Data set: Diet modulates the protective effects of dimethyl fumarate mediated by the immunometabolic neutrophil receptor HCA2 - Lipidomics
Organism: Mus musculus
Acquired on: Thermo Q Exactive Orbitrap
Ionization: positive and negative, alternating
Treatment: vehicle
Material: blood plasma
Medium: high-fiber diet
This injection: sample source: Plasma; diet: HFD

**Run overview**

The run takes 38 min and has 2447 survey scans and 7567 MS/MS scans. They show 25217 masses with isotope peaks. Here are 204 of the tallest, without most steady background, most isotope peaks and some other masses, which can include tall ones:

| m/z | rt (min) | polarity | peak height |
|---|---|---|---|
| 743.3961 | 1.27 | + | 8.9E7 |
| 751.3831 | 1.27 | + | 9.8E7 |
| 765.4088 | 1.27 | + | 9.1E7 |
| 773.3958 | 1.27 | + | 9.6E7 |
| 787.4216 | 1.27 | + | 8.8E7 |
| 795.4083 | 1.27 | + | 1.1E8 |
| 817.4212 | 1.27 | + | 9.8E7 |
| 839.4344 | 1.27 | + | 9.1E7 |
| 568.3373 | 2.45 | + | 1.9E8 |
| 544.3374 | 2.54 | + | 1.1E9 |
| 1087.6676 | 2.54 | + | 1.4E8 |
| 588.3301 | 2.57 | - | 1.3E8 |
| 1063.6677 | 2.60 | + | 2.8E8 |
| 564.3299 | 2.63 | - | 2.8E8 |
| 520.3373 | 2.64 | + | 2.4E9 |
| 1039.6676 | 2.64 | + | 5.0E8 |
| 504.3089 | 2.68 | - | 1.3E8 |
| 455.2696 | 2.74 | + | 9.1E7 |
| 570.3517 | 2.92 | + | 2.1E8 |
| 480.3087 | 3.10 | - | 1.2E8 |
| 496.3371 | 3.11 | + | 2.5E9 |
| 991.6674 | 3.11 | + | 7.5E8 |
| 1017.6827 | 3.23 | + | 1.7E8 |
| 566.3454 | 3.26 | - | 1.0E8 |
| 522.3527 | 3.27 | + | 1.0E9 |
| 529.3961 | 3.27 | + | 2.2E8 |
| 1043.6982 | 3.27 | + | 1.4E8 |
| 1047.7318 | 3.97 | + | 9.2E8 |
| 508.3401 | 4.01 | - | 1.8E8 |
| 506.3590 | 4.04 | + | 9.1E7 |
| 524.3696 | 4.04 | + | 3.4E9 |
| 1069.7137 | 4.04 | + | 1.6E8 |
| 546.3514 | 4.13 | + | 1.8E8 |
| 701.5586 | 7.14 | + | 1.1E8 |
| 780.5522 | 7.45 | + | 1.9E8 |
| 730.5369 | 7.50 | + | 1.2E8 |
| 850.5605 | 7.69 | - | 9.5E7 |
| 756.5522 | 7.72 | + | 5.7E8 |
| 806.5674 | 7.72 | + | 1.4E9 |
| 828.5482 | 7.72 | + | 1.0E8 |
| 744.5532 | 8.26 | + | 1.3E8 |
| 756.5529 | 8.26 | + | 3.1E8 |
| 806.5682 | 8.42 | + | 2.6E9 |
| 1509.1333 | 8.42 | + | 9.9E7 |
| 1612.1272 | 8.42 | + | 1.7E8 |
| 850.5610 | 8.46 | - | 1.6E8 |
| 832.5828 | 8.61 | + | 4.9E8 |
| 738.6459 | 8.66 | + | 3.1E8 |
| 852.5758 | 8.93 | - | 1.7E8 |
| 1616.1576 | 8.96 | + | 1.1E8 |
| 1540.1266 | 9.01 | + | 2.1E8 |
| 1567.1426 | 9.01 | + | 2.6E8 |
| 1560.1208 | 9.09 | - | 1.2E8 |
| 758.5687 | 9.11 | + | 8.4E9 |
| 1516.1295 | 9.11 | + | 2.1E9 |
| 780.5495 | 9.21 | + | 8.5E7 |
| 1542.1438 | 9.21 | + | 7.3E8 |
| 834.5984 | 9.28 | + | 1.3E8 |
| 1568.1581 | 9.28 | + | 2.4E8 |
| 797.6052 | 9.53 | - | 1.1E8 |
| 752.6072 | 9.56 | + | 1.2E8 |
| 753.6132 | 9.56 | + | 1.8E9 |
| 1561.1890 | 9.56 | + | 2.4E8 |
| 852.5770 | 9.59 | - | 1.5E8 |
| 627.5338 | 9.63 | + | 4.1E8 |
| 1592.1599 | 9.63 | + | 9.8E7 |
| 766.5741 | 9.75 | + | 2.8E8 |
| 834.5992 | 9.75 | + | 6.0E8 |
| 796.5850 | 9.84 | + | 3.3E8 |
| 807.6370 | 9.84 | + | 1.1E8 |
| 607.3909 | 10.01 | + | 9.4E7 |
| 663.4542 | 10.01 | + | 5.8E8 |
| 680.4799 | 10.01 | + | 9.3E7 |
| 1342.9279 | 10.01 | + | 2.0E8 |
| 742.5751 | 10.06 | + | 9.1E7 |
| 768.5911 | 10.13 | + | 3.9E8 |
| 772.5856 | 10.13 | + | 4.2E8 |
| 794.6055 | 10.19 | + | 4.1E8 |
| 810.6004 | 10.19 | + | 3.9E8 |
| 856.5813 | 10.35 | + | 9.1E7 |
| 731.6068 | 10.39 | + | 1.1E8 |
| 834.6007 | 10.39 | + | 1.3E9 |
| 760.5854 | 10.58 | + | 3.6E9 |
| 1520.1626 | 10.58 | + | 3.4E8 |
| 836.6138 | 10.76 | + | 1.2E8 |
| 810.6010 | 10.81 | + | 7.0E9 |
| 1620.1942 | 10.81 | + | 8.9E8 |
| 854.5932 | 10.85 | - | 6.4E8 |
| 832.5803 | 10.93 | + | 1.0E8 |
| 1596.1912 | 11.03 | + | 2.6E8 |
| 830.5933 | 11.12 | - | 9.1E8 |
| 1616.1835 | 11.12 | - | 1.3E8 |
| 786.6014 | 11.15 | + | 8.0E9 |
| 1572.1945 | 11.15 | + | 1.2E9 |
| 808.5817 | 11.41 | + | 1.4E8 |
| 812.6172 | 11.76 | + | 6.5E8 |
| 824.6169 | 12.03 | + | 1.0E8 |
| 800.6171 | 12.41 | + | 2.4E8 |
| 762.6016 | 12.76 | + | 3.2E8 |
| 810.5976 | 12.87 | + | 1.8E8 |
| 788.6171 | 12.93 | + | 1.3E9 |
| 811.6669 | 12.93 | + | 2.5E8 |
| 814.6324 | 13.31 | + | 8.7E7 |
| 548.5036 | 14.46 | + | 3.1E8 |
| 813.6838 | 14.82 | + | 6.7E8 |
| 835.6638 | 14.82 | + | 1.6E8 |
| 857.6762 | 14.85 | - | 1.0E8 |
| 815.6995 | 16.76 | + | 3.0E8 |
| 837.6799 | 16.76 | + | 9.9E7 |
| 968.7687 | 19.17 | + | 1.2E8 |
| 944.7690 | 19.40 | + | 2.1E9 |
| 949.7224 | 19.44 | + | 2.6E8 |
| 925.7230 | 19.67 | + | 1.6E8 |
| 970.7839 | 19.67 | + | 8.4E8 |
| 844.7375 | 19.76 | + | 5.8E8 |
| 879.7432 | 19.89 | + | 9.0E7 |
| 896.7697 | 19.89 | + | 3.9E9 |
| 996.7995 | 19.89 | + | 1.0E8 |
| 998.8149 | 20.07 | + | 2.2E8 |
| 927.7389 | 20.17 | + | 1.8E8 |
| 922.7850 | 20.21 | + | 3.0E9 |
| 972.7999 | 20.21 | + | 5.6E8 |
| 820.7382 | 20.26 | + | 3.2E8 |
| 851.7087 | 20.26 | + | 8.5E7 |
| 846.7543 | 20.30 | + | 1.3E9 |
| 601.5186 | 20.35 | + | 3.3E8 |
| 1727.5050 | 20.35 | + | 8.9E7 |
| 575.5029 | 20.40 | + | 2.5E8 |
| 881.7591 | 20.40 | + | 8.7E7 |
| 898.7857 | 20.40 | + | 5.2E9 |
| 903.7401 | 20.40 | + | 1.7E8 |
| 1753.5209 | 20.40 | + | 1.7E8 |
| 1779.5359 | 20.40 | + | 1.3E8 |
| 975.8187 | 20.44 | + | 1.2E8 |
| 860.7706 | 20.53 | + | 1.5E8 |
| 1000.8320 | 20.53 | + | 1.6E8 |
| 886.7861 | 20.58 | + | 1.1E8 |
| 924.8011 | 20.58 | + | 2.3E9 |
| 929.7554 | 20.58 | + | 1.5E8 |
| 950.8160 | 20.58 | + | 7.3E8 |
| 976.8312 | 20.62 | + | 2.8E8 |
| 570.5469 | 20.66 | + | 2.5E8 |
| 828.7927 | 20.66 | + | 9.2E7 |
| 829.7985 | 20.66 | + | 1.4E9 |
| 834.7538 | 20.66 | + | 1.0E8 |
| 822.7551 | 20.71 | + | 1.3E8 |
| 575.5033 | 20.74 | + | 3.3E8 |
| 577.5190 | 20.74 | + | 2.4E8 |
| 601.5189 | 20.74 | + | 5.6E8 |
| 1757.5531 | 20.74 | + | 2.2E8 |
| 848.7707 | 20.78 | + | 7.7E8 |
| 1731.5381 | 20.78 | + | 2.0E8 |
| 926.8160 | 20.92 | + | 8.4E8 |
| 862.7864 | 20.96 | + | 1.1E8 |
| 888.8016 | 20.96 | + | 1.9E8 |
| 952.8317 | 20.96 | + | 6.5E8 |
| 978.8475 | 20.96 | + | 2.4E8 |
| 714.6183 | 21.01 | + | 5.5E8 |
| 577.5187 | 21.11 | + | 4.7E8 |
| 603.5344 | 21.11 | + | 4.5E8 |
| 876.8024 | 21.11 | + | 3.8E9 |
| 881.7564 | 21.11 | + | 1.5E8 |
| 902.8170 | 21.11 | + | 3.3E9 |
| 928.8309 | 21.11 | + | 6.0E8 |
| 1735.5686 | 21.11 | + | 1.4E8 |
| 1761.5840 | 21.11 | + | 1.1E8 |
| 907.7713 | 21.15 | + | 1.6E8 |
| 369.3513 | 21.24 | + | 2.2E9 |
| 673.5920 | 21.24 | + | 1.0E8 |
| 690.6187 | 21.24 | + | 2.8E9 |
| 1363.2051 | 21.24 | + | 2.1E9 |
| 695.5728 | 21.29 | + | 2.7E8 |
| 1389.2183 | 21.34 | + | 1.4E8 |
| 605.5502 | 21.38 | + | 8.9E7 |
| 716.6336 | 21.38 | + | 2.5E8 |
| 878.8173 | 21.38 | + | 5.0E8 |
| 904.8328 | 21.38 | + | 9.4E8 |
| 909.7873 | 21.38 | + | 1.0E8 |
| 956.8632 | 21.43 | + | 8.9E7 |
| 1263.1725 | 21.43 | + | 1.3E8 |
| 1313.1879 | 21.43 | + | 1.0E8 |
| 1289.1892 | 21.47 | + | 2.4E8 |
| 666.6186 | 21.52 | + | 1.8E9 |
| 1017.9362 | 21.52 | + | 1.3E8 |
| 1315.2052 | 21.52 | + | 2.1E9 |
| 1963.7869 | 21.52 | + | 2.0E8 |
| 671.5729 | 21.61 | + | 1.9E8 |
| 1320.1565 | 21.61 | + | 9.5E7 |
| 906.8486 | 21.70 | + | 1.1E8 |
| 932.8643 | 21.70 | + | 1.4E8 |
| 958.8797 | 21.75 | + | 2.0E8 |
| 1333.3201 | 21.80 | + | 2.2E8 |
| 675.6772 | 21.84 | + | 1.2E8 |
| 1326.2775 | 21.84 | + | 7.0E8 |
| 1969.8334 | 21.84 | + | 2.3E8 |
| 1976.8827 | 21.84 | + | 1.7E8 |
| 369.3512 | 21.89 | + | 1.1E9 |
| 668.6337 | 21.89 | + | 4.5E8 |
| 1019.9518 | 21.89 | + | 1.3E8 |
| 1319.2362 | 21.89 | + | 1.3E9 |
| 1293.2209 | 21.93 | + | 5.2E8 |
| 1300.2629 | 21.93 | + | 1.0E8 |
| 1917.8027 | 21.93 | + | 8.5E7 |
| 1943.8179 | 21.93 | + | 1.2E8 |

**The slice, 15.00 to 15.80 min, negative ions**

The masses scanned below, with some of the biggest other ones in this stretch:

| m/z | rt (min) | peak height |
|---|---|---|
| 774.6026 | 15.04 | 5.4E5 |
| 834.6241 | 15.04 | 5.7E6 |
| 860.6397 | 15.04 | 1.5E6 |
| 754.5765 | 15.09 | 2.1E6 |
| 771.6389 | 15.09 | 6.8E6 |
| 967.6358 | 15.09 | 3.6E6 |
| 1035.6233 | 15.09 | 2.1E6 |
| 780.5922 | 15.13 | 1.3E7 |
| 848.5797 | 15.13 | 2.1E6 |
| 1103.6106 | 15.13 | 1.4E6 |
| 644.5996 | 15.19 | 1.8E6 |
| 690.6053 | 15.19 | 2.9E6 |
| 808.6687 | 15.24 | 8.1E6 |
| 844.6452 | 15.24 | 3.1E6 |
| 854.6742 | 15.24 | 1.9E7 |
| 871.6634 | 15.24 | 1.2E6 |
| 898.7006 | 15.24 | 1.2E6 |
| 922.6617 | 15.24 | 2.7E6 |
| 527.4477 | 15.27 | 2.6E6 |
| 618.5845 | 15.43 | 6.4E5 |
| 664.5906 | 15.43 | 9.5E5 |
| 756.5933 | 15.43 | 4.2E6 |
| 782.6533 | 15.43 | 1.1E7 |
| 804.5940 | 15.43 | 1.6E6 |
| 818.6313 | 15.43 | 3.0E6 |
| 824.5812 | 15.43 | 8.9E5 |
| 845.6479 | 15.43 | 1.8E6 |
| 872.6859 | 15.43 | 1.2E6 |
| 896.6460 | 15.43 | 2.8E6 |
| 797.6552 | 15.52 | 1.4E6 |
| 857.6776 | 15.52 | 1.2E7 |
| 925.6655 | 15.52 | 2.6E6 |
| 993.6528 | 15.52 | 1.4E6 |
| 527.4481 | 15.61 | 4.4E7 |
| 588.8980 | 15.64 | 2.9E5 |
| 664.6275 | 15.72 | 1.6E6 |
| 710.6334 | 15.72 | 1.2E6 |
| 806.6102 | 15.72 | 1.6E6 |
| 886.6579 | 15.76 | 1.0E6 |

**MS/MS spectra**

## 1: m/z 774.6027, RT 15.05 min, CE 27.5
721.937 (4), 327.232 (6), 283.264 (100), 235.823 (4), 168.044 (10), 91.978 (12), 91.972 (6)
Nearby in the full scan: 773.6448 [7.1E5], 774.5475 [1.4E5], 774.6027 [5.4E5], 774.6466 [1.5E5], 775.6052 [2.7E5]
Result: Best ion formula, uncertain: C43H85NO8P-. This ion alone may not settle the call.
Peaks: m/z 168.044 C4H11NO4P-; m/z 283.264 C18H35O2-

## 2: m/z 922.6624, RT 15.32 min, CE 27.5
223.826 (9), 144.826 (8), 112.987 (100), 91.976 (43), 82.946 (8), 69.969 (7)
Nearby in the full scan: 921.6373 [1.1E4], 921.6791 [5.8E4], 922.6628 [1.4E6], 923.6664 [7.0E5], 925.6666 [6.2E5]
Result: Likely the lipid HexCer 42:2;O2 (C48H91NO8, [M+CF3COO]-). This ion alone may not settle the call.
Peaks: m/z 112.987 C2F3O2-

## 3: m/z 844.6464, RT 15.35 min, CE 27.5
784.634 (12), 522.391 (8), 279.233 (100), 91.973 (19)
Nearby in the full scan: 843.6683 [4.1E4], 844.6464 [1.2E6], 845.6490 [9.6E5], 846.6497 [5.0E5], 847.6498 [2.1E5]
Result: Appears at about the same time as scan 2, and together they fit one molecule, C48H91NO8, as [M+CF3COO]- there and [M+Cl]- here. Going by this scan only: Likely the lipid PC O-38:2 (C46H90NO7P, [M+HCOO]-).
Peaks: m/z 279.233 C18H31O2-; m/z 522.391 C27H57NO6P-

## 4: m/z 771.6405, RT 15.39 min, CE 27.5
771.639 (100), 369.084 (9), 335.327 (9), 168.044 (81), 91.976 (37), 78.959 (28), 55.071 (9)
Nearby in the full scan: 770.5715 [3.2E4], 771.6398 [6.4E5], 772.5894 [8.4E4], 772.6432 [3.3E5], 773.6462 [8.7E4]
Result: C44H88N2O6P-; most likely C44H89N2O6P as [M-H]-. No structure assigned. Likely class: Sphingolipids.
Peaks: m/z 78.959 O3P-; m/z 168.044 C4H11NO4P-; m/z 771.639 C44H88N2O6P- precursor

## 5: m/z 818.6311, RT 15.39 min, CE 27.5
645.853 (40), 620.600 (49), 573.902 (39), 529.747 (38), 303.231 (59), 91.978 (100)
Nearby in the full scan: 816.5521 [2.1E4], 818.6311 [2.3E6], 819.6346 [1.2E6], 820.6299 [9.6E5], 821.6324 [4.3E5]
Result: The ion is C46H89ClNO8-. This ion alone may not settle the call. Some main peaks are unassigned, so the spectrum may be mixed.

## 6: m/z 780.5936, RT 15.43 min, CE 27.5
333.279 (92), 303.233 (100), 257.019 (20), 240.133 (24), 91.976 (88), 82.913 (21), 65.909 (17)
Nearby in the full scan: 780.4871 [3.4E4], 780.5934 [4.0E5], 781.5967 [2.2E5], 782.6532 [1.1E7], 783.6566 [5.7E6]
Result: C45H83NO7P-; most likely C45H84NO7P as [M-H]-. No structure assigned. Likely class: Glycerophospholipids. This scan alone may not settle the call.
Peaks: m/z 303.233 C20H31O2-; m/z 333.279 C22H37O2-

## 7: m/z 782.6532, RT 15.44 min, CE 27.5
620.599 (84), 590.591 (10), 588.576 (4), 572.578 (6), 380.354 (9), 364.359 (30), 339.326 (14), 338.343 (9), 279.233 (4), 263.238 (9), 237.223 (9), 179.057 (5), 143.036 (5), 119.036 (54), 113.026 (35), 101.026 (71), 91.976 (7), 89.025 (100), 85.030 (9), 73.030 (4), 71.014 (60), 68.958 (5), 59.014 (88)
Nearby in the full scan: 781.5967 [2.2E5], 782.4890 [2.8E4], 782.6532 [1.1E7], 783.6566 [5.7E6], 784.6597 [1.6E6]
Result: Appears at about the same time as scan 5, and together they fit one molecule, C46H89NO8, as [M+Cl]- there and [M-H]- here. [M-H]- of HexCer 40:1;O2, C46H89NO8.
Peaks: m/z 59.014 C2H3O2-; m/z 71.014 C3H3O2-; m/z 73.030 C3H5O2-; m/z 85.030 C4H5O2-; m/z 89.025 C3H5O3-; m/z 101.026 C4H5O3-; m/z 113.026 C5H5O3-; m/z 119.036 C4H7O4-; m/z 143.036 C6H7O4-; m/z 179.057 C6H11O6-; m/z 237.223 C16H29O-; m/z 263.238 C18H31O-; m/z 279.233 C18H31O2-; m/z 338.343 C22H44NO-; m/z 339.326 C22H43O2-; m/z 364.359 C24H46NO-; m/z 380.354 C24H46NO2-; m/z 572.578 C39H74NO-; m/z 588.576 C39H74NO2-; m/z 590.591 C39H76NO2-; m/z 620.599 C40H78NO3-

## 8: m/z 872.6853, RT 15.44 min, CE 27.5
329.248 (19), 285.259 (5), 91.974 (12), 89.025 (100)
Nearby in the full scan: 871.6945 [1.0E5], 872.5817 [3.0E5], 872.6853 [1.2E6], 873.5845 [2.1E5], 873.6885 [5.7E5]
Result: Best ion formula, uncertain: C49H94NO11-. This ion alone may not settle the call.
Peaks: m/z 89.025 C3H5O3-; m/z 285.259 C21H33-; m/z 329.248 C22H33O2-

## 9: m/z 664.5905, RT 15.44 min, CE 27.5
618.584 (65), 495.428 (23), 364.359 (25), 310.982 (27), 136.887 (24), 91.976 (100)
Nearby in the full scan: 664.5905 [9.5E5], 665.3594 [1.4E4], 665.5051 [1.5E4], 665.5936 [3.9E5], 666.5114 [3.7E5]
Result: Best ion formula, uncertain: C41H78NO5-.
Peaks: m/z 364.359 C24H46NO-; m/z 618.584 C40H76NO3-

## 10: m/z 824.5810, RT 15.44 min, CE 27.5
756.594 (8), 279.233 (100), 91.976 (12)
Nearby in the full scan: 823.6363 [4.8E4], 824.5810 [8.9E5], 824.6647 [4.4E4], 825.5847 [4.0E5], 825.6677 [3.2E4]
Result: Likely the lipid PE O-38:2 (C43H84NO7P, [M-H+HCOONa]-). This ion alone may not settle the call.

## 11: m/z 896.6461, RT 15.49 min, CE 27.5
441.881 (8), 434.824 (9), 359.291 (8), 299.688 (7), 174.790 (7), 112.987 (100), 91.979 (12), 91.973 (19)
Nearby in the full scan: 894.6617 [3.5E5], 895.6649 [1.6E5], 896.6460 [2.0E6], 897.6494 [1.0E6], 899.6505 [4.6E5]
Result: Elutes with scan 7, and the two masses fit one molecule, C46H89NO8, as [M-H]- there and [M+CF3COO]- here. Likely the lipid HexCer 40:1;O2 (C46H89NO8, [M+CF3COO]-). This ion alone may not settle the call.
Peaks: m/z 112.987 C2F3O2-

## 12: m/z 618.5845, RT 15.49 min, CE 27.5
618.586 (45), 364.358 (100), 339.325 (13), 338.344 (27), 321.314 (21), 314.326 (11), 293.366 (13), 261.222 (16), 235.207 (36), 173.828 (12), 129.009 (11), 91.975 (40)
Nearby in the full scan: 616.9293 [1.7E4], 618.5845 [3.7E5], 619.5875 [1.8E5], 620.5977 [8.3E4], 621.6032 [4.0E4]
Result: Elutes with scan 9, whose fragments include this mass, so it may be a piece broken off in the ion source. Going by this scan only: Tentatively the lipid Cer 40:2;O2 (C40H77NO3, [M-H]-). This ion alone may not settle the call.
Peaks: m/z 235.207 C16H27O-; m/z 261.222 C18H29O-; m/z 338.344 C22H44NO-; m/z 364.358 C24H46NO-; m/z 618.586 C40H76NO3- precursor

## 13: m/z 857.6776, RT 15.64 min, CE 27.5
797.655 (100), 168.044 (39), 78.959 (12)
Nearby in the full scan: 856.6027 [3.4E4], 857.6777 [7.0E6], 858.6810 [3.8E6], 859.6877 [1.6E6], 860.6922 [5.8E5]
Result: sphingomyelin; SM 42:2;O2; C47H93N2O6P; [M+HCOO]-. Only the total of carbons and double bonds is known.
Peaks: m/z 78.959 O3P-; m/z 168.044 C4H11NO4P-; m/z 797.655 C46H90N2O6P-

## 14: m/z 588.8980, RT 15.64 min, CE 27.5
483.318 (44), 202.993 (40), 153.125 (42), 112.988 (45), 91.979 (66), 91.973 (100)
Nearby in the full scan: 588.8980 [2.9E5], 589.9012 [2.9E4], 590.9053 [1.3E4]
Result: Likely inorganic or metal-containing ion. This scan alone may not settle the call.

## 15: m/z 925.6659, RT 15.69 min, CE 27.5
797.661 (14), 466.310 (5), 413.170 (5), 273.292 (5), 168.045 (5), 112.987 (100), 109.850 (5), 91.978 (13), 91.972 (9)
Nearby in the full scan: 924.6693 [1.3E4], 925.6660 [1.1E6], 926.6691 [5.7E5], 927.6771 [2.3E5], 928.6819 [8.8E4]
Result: Comes out with scan 13, and together they fit one molecule, C47H93N2O6P, as [M+HCOO]- there and [M+HCOO+HCOONa]- here. The ion is then C49H95N2NaO10P-.
Peaks: m/z 112.987 C4HO4-; m/z 273.292 C16H37N2O-

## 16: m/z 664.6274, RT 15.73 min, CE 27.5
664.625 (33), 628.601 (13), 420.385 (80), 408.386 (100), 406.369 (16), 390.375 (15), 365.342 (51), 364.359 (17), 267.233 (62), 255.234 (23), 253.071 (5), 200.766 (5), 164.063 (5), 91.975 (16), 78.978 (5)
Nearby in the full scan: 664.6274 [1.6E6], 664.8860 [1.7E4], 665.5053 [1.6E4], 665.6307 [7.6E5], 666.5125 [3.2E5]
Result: Tentatively the lipid Cer 42:1;O3 (C42H83NO4, [M-H]-).
Peaks: m/z 255.234 C16H31O2-; m/z 267.233 C17H31O2-; m/z 364.359 C24H46NO-; m/z 365.342 C24H45O2-; m/z 390.375 C26H48NO-; m/z 406.369 C26H48NO2-; m/z 408.386 C26H50NO2-; m/z 420.385 C27H50NO2-; m/z 628.601 C42H78NO2-; m/z 664.625 C42H82NO4- precursor

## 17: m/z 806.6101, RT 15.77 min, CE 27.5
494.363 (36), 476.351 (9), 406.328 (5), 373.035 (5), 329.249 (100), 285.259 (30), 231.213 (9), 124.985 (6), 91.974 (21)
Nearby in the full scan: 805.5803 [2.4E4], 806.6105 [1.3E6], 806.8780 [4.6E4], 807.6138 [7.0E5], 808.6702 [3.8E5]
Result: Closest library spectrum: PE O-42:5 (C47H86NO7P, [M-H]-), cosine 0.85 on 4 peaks; too weak to name it.

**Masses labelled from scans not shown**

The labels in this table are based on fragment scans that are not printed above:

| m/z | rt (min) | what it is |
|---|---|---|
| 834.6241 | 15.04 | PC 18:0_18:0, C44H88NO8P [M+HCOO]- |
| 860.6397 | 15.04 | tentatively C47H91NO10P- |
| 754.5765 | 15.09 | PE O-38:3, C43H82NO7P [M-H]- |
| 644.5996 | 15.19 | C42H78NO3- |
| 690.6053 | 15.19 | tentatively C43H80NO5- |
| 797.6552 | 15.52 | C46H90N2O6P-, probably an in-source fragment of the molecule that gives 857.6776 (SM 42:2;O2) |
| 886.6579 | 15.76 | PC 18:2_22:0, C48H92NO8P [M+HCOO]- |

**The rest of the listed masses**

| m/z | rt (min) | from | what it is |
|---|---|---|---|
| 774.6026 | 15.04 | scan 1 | tentatively C43H85NO8P- |
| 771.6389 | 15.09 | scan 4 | probably C44H89N2O6P [M-H]- |
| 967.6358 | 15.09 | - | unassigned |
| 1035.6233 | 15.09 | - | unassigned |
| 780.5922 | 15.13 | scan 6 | probably C45H84NO7P [M-H]- |
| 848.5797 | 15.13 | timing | probably [M-H+HCOONa]- of the molecule that gives 780.5922 (C45H84NO7P) |
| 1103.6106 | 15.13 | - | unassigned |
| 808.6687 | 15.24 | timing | probably [M-H]- of the molecule that gives 922.6617 (likely HexCer 42:2;O2) |
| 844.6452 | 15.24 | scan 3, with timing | likely PC O-38:2, C46H90NO7P [M+HCOO]-, though it may just be [M+Cl]- of the molecule that gives 922.6617 (likely HexCer 42:2;O2) |
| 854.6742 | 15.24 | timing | probably [M+HCOO]- of the molecule that gives 922.6617 (likely HexCer 42:2;O2) |
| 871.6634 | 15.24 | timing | probably [M+NO3]- of the molecule that gives 922.6617 (likely HexCer 42:2;O2) |
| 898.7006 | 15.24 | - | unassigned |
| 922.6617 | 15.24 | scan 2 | likely HexCer 42:2;O2, C48H91NO8 [M+CF3COO]- |
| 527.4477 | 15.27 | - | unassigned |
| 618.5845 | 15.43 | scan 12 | tentatively Cer 40:2;O2, C40H77NO3 [M-H]- |
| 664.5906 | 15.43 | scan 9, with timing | probably [M+HCOO]- of the molecule that gives 618.5845 (tentatively Cer 40:2;O2) |
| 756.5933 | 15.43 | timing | probably [M-H]- of the molecule that gives 824.5812 (likely PE O-38:2) |
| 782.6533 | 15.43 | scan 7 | HexCer 40:1;O2, C46H89NO8 [M-H]- |
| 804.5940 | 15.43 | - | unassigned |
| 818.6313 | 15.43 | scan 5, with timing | probably [M+Cl]- of the molecule that gives 782.6533 (HexCer 40:1;O2) |
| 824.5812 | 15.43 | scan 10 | likely PE O-38:2, C43H84NO7P [M-H+HCOONa]- |
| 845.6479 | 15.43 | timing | probably [M+NO3]- of the molecule that gives 782.6533 (HexCer 40:1;O2) |
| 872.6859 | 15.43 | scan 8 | tentatively C49H94NO11- |
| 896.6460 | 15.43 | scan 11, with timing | probably [M+CF3COO]- of the molecule that gives 782.6533 (HexCer 40:1;O2) |
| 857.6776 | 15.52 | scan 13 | SM 42:2;O2, C47H93N2O6P [M+HCOO]- |
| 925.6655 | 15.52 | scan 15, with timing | probably [M+HCOO+HCOONa]- of the molecule that gives 857.6776 (SM 42:2;O2) |
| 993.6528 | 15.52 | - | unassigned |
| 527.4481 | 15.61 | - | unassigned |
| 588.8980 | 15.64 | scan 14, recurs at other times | probably an inorganic or metal-containing ion (perhaps background, or a peak's tail) |
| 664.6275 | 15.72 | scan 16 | tentatively Cer 42:1;O3, C42H83NO4 [M-H]- |
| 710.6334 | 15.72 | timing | probably [M+HCOO]- of the molecule that gives 664.6275 (tentatively Cer 42:1;O3) |
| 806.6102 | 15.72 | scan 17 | unassigned |

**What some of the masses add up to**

- At 15.13 min, 2 masses probably come from one molecule, C45H84NO7P: 780.5922 [M-H]- and 848.5797 [M-H+HCOONa]-.
- At 15.24 min, 4 masses probably come from one molecule, likely HexCer 42:2;O2 (C48H91NO8): 922.6617 [M+CF3COO]-, 808.6687 [M-H]-, 854.6742 [M+HCOO]- and 871.6634 [M+NO3]-.
- At 15.43 min, 4 masses probably come from one molecule, HexCer 40:1;O2 (C46H89NO8): 782.6533 [M-H]-, 818.6313 [M+Cl]-, 845.6479 [M+NO3]- and 896.6460 [M+CF3COO]-.
- At 15.43 min, 2 masses probably come from one molecule, likely PE O-38:2 (C43H84NO7P): 824.5812 [M-H+HCOONa]- and 756.5933 [M-H]-.
- At 15.43 min, 2 masses probably come from one molecule, tentatively Cer 40:2;O2 (C40H77NO3): 618.5845 [M-H]- and 664.5906 [M+HCOO]-.
- At 15.52 min, 3 masses probably come from one molecule, SM 42:2;O2 (C47H93N2O6P): 857.6776 [M+HCOO]-, 925.6655 [M+HCOO+HCOONa]- and 797.6552 fragment.
- At 15.72 min, 2 masses probably come from one molecule, tentatively Cer 42:1;O3 (C42H83NO4): 664.6275 [M-H]- and 710.6334 [M+HCOO]-.